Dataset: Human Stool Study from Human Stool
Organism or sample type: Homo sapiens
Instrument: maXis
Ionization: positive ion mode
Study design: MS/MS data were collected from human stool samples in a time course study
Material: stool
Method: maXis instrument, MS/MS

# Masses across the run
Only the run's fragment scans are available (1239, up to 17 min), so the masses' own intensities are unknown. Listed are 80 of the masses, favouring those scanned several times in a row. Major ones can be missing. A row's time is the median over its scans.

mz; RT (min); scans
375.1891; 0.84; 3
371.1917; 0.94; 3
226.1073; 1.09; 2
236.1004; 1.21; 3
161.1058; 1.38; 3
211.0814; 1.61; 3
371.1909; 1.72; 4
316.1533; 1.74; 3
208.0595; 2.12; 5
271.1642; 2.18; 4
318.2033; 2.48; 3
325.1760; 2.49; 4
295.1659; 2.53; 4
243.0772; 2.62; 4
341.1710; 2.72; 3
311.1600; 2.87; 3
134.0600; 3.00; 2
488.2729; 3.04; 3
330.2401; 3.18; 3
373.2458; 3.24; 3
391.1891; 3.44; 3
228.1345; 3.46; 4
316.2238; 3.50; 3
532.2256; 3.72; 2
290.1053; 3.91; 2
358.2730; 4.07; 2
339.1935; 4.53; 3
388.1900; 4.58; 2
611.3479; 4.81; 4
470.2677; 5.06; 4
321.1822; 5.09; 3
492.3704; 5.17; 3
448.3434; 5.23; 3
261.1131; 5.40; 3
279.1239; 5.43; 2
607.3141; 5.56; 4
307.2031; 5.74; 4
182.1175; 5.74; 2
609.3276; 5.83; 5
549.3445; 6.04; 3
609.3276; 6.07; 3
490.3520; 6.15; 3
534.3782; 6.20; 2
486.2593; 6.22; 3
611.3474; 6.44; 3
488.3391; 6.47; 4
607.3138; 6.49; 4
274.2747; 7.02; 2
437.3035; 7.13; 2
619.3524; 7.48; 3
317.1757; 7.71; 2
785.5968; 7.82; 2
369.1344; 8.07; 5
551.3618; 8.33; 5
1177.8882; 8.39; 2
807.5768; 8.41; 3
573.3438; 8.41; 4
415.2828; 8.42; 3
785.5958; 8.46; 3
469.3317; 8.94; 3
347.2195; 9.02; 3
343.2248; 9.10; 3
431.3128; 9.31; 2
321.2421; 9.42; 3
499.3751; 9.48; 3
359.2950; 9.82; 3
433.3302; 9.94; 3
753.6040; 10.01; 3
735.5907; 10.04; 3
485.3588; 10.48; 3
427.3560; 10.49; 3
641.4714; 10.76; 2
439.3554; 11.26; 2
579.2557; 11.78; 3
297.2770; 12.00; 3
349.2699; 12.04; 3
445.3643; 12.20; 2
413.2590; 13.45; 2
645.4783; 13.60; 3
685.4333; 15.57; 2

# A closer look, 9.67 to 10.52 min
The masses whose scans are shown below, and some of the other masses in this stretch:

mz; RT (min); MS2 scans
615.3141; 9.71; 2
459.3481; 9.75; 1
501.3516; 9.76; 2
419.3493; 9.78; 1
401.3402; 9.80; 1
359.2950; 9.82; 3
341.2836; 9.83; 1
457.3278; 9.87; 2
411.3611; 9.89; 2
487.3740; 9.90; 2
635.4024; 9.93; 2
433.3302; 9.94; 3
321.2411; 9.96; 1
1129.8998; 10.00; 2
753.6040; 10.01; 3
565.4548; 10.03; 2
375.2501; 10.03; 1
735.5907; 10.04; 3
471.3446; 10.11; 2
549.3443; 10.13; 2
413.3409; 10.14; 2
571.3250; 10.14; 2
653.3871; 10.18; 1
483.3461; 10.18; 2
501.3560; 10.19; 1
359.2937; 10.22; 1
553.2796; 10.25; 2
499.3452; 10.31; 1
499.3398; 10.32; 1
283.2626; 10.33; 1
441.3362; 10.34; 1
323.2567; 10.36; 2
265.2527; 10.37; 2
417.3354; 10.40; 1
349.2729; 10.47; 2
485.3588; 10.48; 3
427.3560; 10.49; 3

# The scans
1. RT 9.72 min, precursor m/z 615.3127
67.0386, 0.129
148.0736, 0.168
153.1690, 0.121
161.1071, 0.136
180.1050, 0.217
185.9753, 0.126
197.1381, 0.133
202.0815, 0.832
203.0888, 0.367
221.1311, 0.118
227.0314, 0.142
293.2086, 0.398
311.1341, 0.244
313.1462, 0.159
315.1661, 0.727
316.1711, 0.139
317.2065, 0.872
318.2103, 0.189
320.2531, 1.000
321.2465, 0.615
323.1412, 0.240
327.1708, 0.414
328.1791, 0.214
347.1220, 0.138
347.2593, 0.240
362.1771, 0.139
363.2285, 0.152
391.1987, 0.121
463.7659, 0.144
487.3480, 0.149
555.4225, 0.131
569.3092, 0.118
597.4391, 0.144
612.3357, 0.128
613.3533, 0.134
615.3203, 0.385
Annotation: Tentative composition C33H44N4NaO6+. This scan alone may not settle the call. Estimated probability 0.57.
Fragment ions:
  148.0736 C7H11NNaO+
  161.1071 C10H13N2+
  321.2465 C14H33N4O4+
  362.1771 C23H24NO3+
  487.3480 C31H43N4O+
  569.3092 C32H42N4NaO4+ (loss of CH2O2)
  615.3203 precursor

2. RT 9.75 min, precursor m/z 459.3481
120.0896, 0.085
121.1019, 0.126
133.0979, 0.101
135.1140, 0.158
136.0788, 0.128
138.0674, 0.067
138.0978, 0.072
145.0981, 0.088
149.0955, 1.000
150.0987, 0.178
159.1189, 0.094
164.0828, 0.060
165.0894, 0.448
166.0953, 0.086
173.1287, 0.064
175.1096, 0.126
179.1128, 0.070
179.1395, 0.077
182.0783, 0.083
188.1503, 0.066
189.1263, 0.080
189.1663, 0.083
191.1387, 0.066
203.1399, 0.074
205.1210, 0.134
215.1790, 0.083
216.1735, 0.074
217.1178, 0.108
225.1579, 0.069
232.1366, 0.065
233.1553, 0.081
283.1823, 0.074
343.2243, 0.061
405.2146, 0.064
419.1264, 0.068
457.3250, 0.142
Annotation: Tentative composition C29H47O4+. This scan alone may not settle the call. Estimated probability 0.82.
Fragment ions:
  121.1019 C9H13+
  149.0955 C10H13O+
  165.0894 C10H13O2+
  175.1096 C12H15O+
  189.1263 C13H17O+
  205.1210 C13H17O2+
  215.1790 C16H23+
  233.1553 C15H21O2+
  343.2243 C22H31O3+

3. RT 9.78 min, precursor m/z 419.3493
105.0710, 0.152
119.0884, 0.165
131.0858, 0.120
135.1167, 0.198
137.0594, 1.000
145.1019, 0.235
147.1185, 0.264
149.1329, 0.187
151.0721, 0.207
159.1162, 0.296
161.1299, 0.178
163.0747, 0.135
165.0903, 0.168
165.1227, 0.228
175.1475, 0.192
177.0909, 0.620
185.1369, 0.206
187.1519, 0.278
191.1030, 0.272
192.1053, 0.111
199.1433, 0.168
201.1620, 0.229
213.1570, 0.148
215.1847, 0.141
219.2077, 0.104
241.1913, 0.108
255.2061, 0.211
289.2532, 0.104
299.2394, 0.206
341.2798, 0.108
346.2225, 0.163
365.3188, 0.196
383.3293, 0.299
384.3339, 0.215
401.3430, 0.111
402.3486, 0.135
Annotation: Tentative composition C27H47O3+. Estimated probability 0.82.
Fragment ions:
  105.0710 C8H9+
  131.0858 C10H11+
  135.1167 C10H15+
  137.0594 C8H9O2+
  145.1019 C11H13+
  147.1185 C11H15+
  149.1329 C11H17+
  159.1162 C12H15+
  163.0747 C10H11O2+
  165.0903 C10H13O2+
  175.1475 C13H19+
  177.0909 C11H13O2+
  201.1620 C15H21+
  289.2532 C20H33O+
  341.2798 C24H37O+
  365.3188 C27H41+ (loss of 3 H2O)
  383.3293 C27H43O+ (loss of 2 H2O)
  401.3430 C27H45O2+ (loss of H2O)
Ranked candidates for C27H46O3 [M+H]+:
  24,26-dihydroxycholesterol, CC(CO)C(O)CCC(C)C1CCC2C3CC=C4CC(O)CCC4(C)C3CCC12C 0.07
  CC(C)=CCCC(C)C1CCC2C3C(O)CC4CC(O)CCC4(C)C3CC(O)C12C 0.06
  other 0.87

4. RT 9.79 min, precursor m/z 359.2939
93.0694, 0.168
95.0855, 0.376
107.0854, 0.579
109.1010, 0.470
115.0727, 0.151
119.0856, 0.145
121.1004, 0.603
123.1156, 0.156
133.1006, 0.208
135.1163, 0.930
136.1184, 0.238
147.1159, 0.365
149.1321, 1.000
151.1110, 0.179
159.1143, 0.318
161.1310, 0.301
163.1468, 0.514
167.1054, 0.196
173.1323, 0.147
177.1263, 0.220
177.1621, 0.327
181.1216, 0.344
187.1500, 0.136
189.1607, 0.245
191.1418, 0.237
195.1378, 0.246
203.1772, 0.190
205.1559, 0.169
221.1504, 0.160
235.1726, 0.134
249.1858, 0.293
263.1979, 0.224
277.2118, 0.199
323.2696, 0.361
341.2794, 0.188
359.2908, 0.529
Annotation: Tentatively Lithocholic acid, CC(CCC(=O)O)C1CCC2C3CCC4CC(O)CCC4(C)C3CCC12C (C24H40O3, [M+H-H2O]+). Estimated probability 0.58. Class: Steroids and steroid derivatives.
Fragment ions:
  93.0694 C7H9+
  95.0855 C7H11+
  107.0854 C8H11+
  109.1010 C8H13+
  119.0856 C9H11+
  121.1004 C9H13+
  123.1156 C9H15+
  133.1006 C10H13+
  135.1163 C10H15+
  147.1159 C11H15+
  149.1321 C11H17+
  151.1110 C10H15O+
  161.1310 C12H17+
  163.1468 C12H19+
  167.1054 C10H15O2+
  173.1323 C13H17+
  177.1263 C12H17O+
  177.1621 C13H21+
  181.1216 C11H17O2+
  187.1500 C14H19+
  191.1418 C13H19O+
  195.1378 C12H19O2+
  203.1772 C15H23+
  249.1858 C16H25O2+
  263.1979 C17H27O2+ (loss of C7H12)
  323.2696 C24H35+ (loss of 2 H2O)
  359.2908 precursor
Ranked candidates for C24H40O3 [M+H-H2O]+:
  Lithocholic acid, CC(CCC(=O)O)C1CCC2C3CCC4CC(O)CCC4(C)C3CCC12C 0.58
  CC(CCC(=O)O)C1CCC2C3CCC4CCCC(O)C4(C)C3CCC12C 0.04
  7alpha-Hydroxy-5beta-cholan-24-oic Acid, CC(CCC(=O)O)C1CCC2C3C(O)CC4CCCCC4(C)C3CCC12C 0.03
  other 0.35

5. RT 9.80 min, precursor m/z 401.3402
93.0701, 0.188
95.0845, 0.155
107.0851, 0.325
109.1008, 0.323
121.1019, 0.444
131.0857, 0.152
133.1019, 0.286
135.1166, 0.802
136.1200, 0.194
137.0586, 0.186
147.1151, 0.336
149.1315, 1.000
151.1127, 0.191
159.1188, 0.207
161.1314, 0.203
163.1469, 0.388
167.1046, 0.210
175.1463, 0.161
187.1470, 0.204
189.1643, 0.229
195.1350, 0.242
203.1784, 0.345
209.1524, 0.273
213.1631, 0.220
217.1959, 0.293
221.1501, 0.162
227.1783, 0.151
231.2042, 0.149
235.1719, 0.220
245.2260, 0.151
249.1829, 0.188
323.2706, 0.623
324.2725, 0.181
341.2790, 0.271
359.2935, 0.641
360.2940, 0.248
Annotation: Tentative composition C27H45O2+. Another ion of the same compound would help confirm this. Estimated probability 0.57.
Fragment ions:
  93.0701 C7H9+
  95.0845 C7H11+
  107.0851 C8H11+
  109.1008 C8H13+
  121.1019 C9H13+
  131.0857 C10H11+
  133.1019 C10H13+
  135.1166 C10H15+
  137.0586 C8H9O2+
  147.1151 C11H15+
  149.1315 C11H17+
  151.1127 C10H15O+
  161.1314 C12H17+
  163.1469 C12H19+
  167.1046 C10H15O2+
  175.1463 C13H19+
  187.1470 C14H19+
  189.1643 C14H21+
  203.1784 C15H23+
  209.1524 C13H21O2+
  213.1631 C16H21+
  217.1959 C16H25+
  227.1783 C17H23+
  245.2260 C18H29+
  249.1829 C16H25O2+
  323.2706 C24H35+
  359.2935 C24H39O2+ (loss of C3H6)

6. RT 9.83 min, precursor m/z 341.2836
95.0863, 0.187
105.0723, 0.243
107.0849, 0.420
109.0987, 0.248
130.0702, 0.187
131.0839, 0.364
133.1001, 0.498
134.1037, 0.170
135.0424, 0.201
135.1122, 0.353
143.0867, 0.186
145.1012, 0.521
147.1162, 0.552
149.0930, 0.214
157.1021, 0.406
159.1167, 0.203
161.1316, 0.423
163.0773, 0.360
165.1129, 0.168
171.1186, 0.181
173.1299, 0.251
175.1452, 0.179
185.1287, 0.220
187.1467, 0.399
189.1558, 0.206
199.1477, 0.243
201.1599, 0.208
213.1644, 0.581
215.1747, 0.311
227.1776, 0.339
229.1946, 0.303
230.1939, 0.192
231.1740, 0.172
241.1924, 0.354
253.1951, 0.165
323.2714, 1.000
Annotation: Elutes with scan 4, and together they fit one molecule, C24H40O3, as [M+H-H2O]+ there and [M+H-2H2O]+ here. That would make the ion C24H37O+.
Fragment ions:
  95.0863 C7H11+
  107.0849 C8H11+
  131.0839 C10H11+
  133.1001 C10H13+
  143.0867 C11H11+
  145.1012 C11H13+
  147.1162 C11H15+
  157.1021 C12H13+
  159.1167 C12H15+
  161.1316 C12H17+
  171.1186 C13H15+
  187.1467 C14H19+
  199.1477 C15H19+
  213.1644 C16H21+
  227.1776 C17H23+
  229.1946 C17H25+
  231.1740 C16H23O+
  241.1924 C18H25+
  253.1951 C19H25+ (loss of C5H12O)
  323.2714 C24H35+ (loss of H2O)

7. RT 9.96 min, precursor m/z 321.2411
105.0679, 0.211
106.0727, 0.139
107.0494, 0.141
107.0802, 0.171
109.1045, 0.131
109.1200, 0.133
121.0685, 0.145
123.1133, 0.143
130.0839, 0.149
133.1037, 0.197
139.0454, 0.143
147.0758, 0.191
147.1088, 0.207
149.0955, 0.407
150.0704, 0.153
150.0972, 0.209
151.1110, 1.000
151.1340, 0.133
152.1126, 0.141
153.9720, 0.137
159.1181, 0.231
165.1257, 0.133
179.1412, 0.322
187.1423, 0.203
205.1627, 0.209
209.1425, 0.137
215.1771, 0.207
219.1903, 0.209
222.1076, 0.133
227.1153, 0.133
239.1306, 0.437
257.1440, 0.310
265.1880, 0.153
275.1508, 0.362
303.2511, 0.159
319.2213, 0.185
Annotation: Tentative composition C20H33O3+. Some main peaks are unassigned, so the spectrum may be mixed.

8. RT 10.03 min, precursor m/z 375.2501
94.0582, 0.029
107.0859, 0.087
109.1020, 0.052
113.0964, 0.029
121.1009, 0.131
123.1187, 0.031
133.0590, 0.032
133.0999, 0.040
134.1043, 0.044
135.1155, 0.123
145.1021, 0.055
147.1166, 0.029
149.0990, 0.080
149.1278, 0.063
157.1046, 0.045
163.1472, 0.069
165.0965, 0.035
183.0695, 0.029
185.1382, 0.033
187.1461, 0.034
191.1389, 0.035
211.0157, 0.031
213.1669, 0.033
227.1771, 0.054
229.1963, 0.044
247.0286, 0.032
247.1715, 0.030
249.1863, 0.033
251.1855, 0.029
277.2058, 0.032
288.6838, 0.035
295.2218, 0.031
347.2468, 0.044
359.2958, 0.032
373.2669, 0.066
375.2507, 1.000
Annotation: Tentative composition C23H35O4+. This scan alone may not settle the call.

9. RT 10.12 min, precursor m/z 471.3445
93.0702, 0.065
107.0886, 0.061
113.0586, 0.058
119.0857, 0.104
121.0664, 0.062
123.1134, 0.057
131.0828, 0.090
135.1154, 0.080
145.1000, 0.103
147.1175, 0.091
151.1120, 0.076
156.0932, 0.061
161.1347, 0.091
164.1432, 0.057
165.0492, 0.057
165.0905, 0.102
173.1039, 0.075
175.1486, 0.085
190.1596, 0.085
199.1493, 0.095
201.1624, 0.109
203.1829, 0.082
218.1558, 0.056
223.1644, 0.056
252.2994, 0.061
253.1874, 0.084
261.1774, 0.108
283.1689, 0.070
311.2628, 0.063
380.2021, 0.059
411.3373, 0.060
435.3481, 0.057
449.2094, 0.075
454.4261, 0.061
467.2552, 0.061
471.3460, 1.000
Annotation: Tentative composition C30H47O4+. This scan alone may not settle the call.

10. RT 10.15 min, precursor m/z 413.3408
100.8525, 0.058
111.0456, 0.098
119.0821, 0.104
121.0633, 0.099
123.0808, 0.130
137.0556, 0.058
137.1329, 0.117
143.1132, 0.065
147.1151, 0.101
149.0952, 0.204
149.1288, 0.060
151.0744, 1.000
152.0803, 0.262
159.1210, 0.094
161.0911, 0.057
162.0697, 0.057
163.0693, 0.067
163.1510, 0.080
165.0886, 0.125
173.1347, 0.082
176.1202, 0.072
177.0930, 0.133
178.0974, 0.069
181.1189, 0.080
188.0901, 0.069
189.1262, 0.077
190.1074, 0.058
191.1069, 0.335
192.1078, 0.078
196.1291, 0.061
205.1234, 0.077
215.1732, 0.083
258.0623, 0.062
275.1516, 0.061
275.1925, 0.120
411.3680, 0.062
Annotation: [M+H]+ of C28H44O2; a weak lead is CC(C)=CCCC(C)CCCC(C)=CCCC1(C)CCc2cc(O)c(C)c(C)c2O1 or something close to it. This scan alone may not settle the call. Estimated probability 0.50.
Fragment ions:
  111.0456 C6H7O2+
  121.0633 C8H9O+
  123.0808 C8H11O+
  137.1329 C10H17+
  147.1151 C11H15+
  149.0952 C10H13O+
  151.0744 C9H11O2+
  189.1262 C13H17O+
  191.1069 C12H15O2+
  205.1234 C13H17O2+
Ranked candidates for C28H44O2 [M+H]+:
  CC(C)=CCCC(C)CCCC(C)=CCCC1(C)CCc2cc(O)c(C)c(C)c2O1 0.28
  CC(=CCCC1(C)CCc2c(C)c(O)cc(C)c2O1)CCC=C(C)CCCC(C)C 0.16
  C=CC(C(C)CCC=C(C)CCCC(C)C)C1(C)CCc2c(C)c(O)cc(C)c2O1 0.03
  other 0.53

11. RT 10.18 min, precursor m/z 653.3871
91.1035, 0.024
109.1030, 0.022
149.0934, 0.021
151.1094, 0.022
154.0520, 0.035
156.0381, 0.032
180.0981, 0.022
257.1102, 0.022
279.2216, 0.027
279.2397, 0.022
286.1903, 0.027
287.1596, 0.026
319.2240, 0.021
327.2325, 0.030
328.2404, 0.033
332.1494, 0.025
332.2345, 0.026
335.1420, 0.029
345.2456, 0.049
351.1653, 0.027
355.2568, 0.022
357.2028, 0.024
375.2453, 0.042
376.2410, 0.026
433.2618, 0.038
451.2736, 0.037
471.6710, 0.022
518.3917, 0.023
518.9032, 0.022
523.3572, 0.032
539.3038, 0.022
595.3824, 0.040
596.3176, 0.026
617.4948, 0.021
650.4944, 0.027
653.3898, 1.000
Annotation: Ion C33H58NaO11+, likely [M+Na]+ of C33H58O11; structure open. Another ion of the same compound would help confirm this. Estimated probability 0.89.
Fragment ions:
  109.1030 C8H13+
  149.0934 C8H14NaO+
  151.1094 C8H16NaO+
  287.1596 C16H24NaO3+
  345.2456 C22H33O3+
  355.2568 C22H36NaO2+
  451.2736 C25H39O7+
  653.3898 precursor

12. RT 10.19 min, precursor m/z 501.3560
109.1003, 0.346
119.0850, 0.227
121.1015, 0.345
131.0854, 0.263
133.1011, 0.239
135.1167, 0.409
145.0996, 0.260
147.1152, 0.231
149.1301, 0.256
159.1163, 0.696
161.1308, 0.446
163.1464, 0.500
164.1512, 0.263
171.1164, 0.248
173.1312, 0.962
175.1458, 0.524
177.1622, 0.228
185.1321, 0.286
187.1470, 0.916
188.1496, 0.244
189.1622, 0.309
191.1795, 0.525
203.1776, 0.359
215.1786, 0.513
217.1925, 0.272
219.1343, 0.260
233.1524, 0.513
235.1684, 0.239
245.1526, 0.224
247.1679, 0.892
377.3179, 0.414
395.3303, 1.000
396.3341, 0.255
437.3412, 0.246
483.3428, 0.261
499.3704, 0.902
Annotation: Ion C31H49O5+, likely [M+H]+ of C31H48O5; structure open. Estimated probability 0.87. Class: Prenol lipids.
Fragment ions:
  109.1003 C8H13+
  119.0850 C9H11+
  121.1015 C9H13+
  131.0854 C10H11+
  133.1011 C10H13+
  135.1167 C10H15+
  145.0996 C11H13+
  147.1152 C11H15+
  159.1163 C12H15+
  161.1308 C12H17+
  163.1464 C12H19+
  171.1164 C13H15+
  173.1312 C13H17+
  177.1622 C13H21+
  185.1321 C14H17+
  187.1470 C14H19+
  189.1622 C14H21+
  191.1795 C14H23+
  203.1776 C15H23+
  215.1786 C16H23+
  217.1925 C16H25+
  233.1524 C15H21O2+
  235.1684 C15H23O2+
  245.1526 C16H21O2+
  247.1679 C16H23O2+
  377.3179 C28H41+
  395.3303 C28H43O+
  437.3412 C30H45O2+ (loss of CH2O2 + H2O)
  483.3428 C31H47O4+ (loss of H2O)

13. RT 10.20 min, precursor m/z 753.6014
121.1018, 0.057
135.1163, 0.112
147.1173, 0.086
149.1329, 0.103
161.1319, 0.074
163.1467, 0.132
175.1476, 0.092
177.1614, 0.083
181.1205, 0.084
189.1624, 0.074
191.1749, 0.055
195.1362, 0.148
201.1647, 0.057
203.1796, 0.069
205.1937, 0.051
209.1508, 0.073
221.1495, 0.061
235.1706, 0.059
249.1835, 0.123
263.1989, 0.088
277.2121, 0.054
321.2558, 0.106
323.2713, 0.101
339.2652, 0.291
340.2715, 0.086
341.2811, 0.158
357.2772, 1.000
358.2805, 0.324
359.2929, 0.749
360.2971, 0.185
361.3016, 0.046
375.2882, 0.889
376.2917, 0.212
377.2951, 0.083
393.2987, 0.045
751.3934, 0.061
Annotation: Tentative composition C48H81O6+. Estimated probability 0.69. Class: Steroids and steroid derivatives.
Fragment ions:
  121.1018 C9H13+
  135.1163 C10H15+
  147.1173 C11H15+
  149.1329 C11H17+
  161.1319 C12H17+
  163.1467 C12H19+
  175.1476 C13H19+
  181.1205 C11H17O2+
  189.1624 C14H21+
  195.1362 C12H19O2+
  201.1647 C15H21+
  203.1796 C15H23+
  205.1937 C15H25+
  235.1706 C15H23O2+
  249.1835 C16H25O2+
  263.1989 C17H27O2+
  321.2558 C24H33+
  323.2713 C24H35+
  339.2652 C24H35O+
  341.2811 C24H37O+
  357.2772 C24H37O2+
  359.2929 C24H39O2+
  375.2882 C24H39O3+
  393.2987 C24H41O4+

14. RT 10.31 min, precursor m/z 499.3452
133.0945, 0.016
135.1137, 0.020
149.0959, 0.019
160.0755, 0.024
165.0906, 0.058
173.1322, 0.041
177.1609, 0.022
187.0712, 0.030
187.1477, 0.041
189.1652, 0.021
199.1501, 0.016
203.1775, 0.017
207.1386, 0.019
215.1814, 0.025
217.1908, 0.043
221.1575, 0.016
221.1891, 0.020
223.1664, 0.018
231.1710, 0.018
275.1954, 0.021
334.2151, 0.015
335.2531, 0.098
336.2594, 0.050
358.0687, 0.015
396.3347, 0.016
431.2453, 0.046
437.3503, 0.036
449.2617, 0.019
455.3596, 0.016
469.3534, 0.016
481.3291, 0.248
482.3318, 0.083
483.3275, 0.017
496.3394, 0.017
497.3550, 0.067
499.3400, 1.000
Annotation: Ion C29H48NaO5+, likely [M+Na]+ of C29H48O5; structure open. Estimated probability 0.92. Class: Prenol lipids. This scan alone may not settle the call.
Fragment ions:
  149.0959 C10H13O+
  165.0906 C10H13O2+
  173.1322 C13H17+
  187.0712 C10H12NaO2+
  189.1652 C14H21+
  199.1501 C15H19+
  207.1386 C13H19O2+
  215.1814 C16H23+
  231.1710 C14H24NaO+
  275.1954 C16H28NaO2+
  335.2531 C19H36NaO3+
  481.3291 C29H46NaO4+ (loss of H2O)
  499.3400 precursor
Ranked candidates for C29H48O5 [M+Na]+:
  CC1=C(C)C(=O)C(CCC(C)(O)CCCC(C)CCCC(C)CCCC(C)C(=O)O)=C(C)C1=O 0.18
  Cc1c(C)c2c(c(C)c1O)CCC(C)(CCCC(C)CCCC(C)(O)CCCC(C)C(=O)O)O2 (in silico) 0.13
  other 0.69

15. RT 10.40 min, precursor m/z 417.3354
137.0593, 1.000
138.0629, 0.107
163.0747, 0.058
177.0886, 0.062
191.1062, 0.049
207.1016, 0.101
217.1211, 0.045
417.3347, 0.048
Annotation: Tentative composition C27H45O3+. This scan alone may not settle the call. Estimated probability 0.62.
Fragment ions:
  137.0593 C8H9O2+
  163.0747 C10H11O2+
  191.1062 C12H15O2+
  207.1016 C12H15O3+
  217.1211 C14H17O2+
  417.3347 precursor

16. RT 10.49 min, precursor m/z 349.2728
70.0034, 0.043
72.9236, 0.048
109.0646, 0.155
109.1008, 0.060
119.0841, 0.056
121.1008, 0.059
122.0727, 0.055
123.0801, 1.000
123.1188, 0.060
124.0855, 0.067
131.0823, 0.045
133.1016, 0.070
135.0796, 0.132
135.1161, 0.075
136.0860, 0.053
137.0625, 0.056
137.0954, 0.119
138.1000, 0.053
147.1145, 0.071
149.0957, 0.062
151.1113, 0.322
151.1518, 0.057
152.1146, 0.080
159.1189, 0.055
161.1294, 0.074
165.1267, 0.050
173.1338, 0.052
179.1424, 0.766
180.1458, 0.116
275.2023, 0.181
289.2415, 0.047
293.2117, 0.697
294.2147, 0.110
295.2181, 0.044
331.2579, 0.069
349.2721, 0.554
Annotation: Ion C22H37O3+, likely [M+H]+ of C22H36O3; structure open. Estimated probability 0.80.
Fragment ions:
  109.0646 C7H9O+
  109.1008 C8H13+
  119.0841 C9H11+
  121.1008 C9H13+
  123.0801 C8H11O+
  133.1016 C10H13+
  135.0796 C9H11O+
  135.1161 C10H15+
  137.0954 C9H13O+
  149.0957 C10H13O+
  151.1113 C10H15O+
  165.1267 C11H17O+
  173.1338 C13H17+
  179.1424 C12H19O+
  275.2023 C18H27O2+ (loss of C4H10O)
  293.2117 C18H29O3+ (loss of C4H8)
  349.2721 precursor

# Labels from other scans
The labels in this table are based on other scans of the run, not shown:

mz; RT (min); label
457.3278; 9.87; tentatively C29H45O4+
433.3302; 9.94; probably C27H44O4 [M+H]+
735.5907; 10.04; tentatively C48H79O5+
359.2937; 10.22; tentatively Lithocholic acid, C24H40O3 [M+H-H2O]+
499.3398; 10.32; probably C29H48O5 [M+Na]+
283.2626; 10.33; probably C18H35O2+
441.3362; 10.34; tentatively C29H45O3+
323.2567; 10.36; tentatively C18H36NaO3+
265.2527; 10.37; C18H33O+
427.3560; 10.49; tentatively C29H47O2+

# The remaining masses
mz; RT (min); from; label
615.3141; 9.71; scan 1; tentatively C33H44N4NaO6+
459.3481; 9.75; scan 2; tentatively C29H47O4+
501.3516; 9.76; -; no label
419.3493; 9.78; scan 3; tentatively C27H47O3+
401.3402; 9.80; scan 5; tentatively C27H45O2+
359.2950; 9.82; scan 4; tentatively Lithocholic acid, C24H40O3 [M+H-H2O]+
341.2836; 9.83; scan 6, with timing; probably [M+H-2H2O]+ of the molecule that gives 359.2950 (tentatively Lithocholic acid)
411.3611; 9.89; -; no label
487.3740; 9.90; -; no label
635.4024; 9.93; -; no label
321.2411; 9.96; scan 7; tentatively C20H33O3+ (the spectrum may be mixed)
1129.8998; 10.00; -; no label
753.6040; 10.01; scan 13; tentatively C48H81O6+
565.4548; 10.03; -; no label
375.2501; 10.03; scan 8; tentatively C23H35O4+
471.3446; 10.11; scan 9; tentatively C30H47O4+
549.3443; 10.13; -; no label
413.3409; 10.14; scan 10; tentatively CC(C)=CCCC(C)CCCC(C)=CCCC1(C)CCc2cc(O)c(C)c(C)c2O1 or an isomer, C28H44O2 [M+H]+
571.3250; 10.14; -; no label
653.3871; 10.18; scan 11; probably C33H58O11 [M+Na]+
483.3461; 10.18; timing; probably [M+H-H2O]+ of the molecule that gives 501.3560 (C31H48O5)
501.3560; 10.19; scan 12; probably C31H48O5 [M+H]+
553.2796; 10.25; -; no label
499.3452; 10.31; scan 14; probably C29H48O5 [M+Na]+
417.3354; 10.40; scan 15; tentatively C27H45O3+
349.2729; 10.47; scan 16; probably C22H36O3 [M+H]+
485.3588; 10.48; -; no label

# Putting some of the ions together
- At 9.82 min, 2 masses probably come from one molecule, tentatively Lithocholic acid (C24H40O3): 359.2950 [M+H-H2O]+ and 341.2836 [M+H-2H2O]+.
- At 10.19 min, 2 masses probably come from one molecule, C31H48O5: 501.3560 [M+H]+ and 483.3461 [M+H-H2O]+.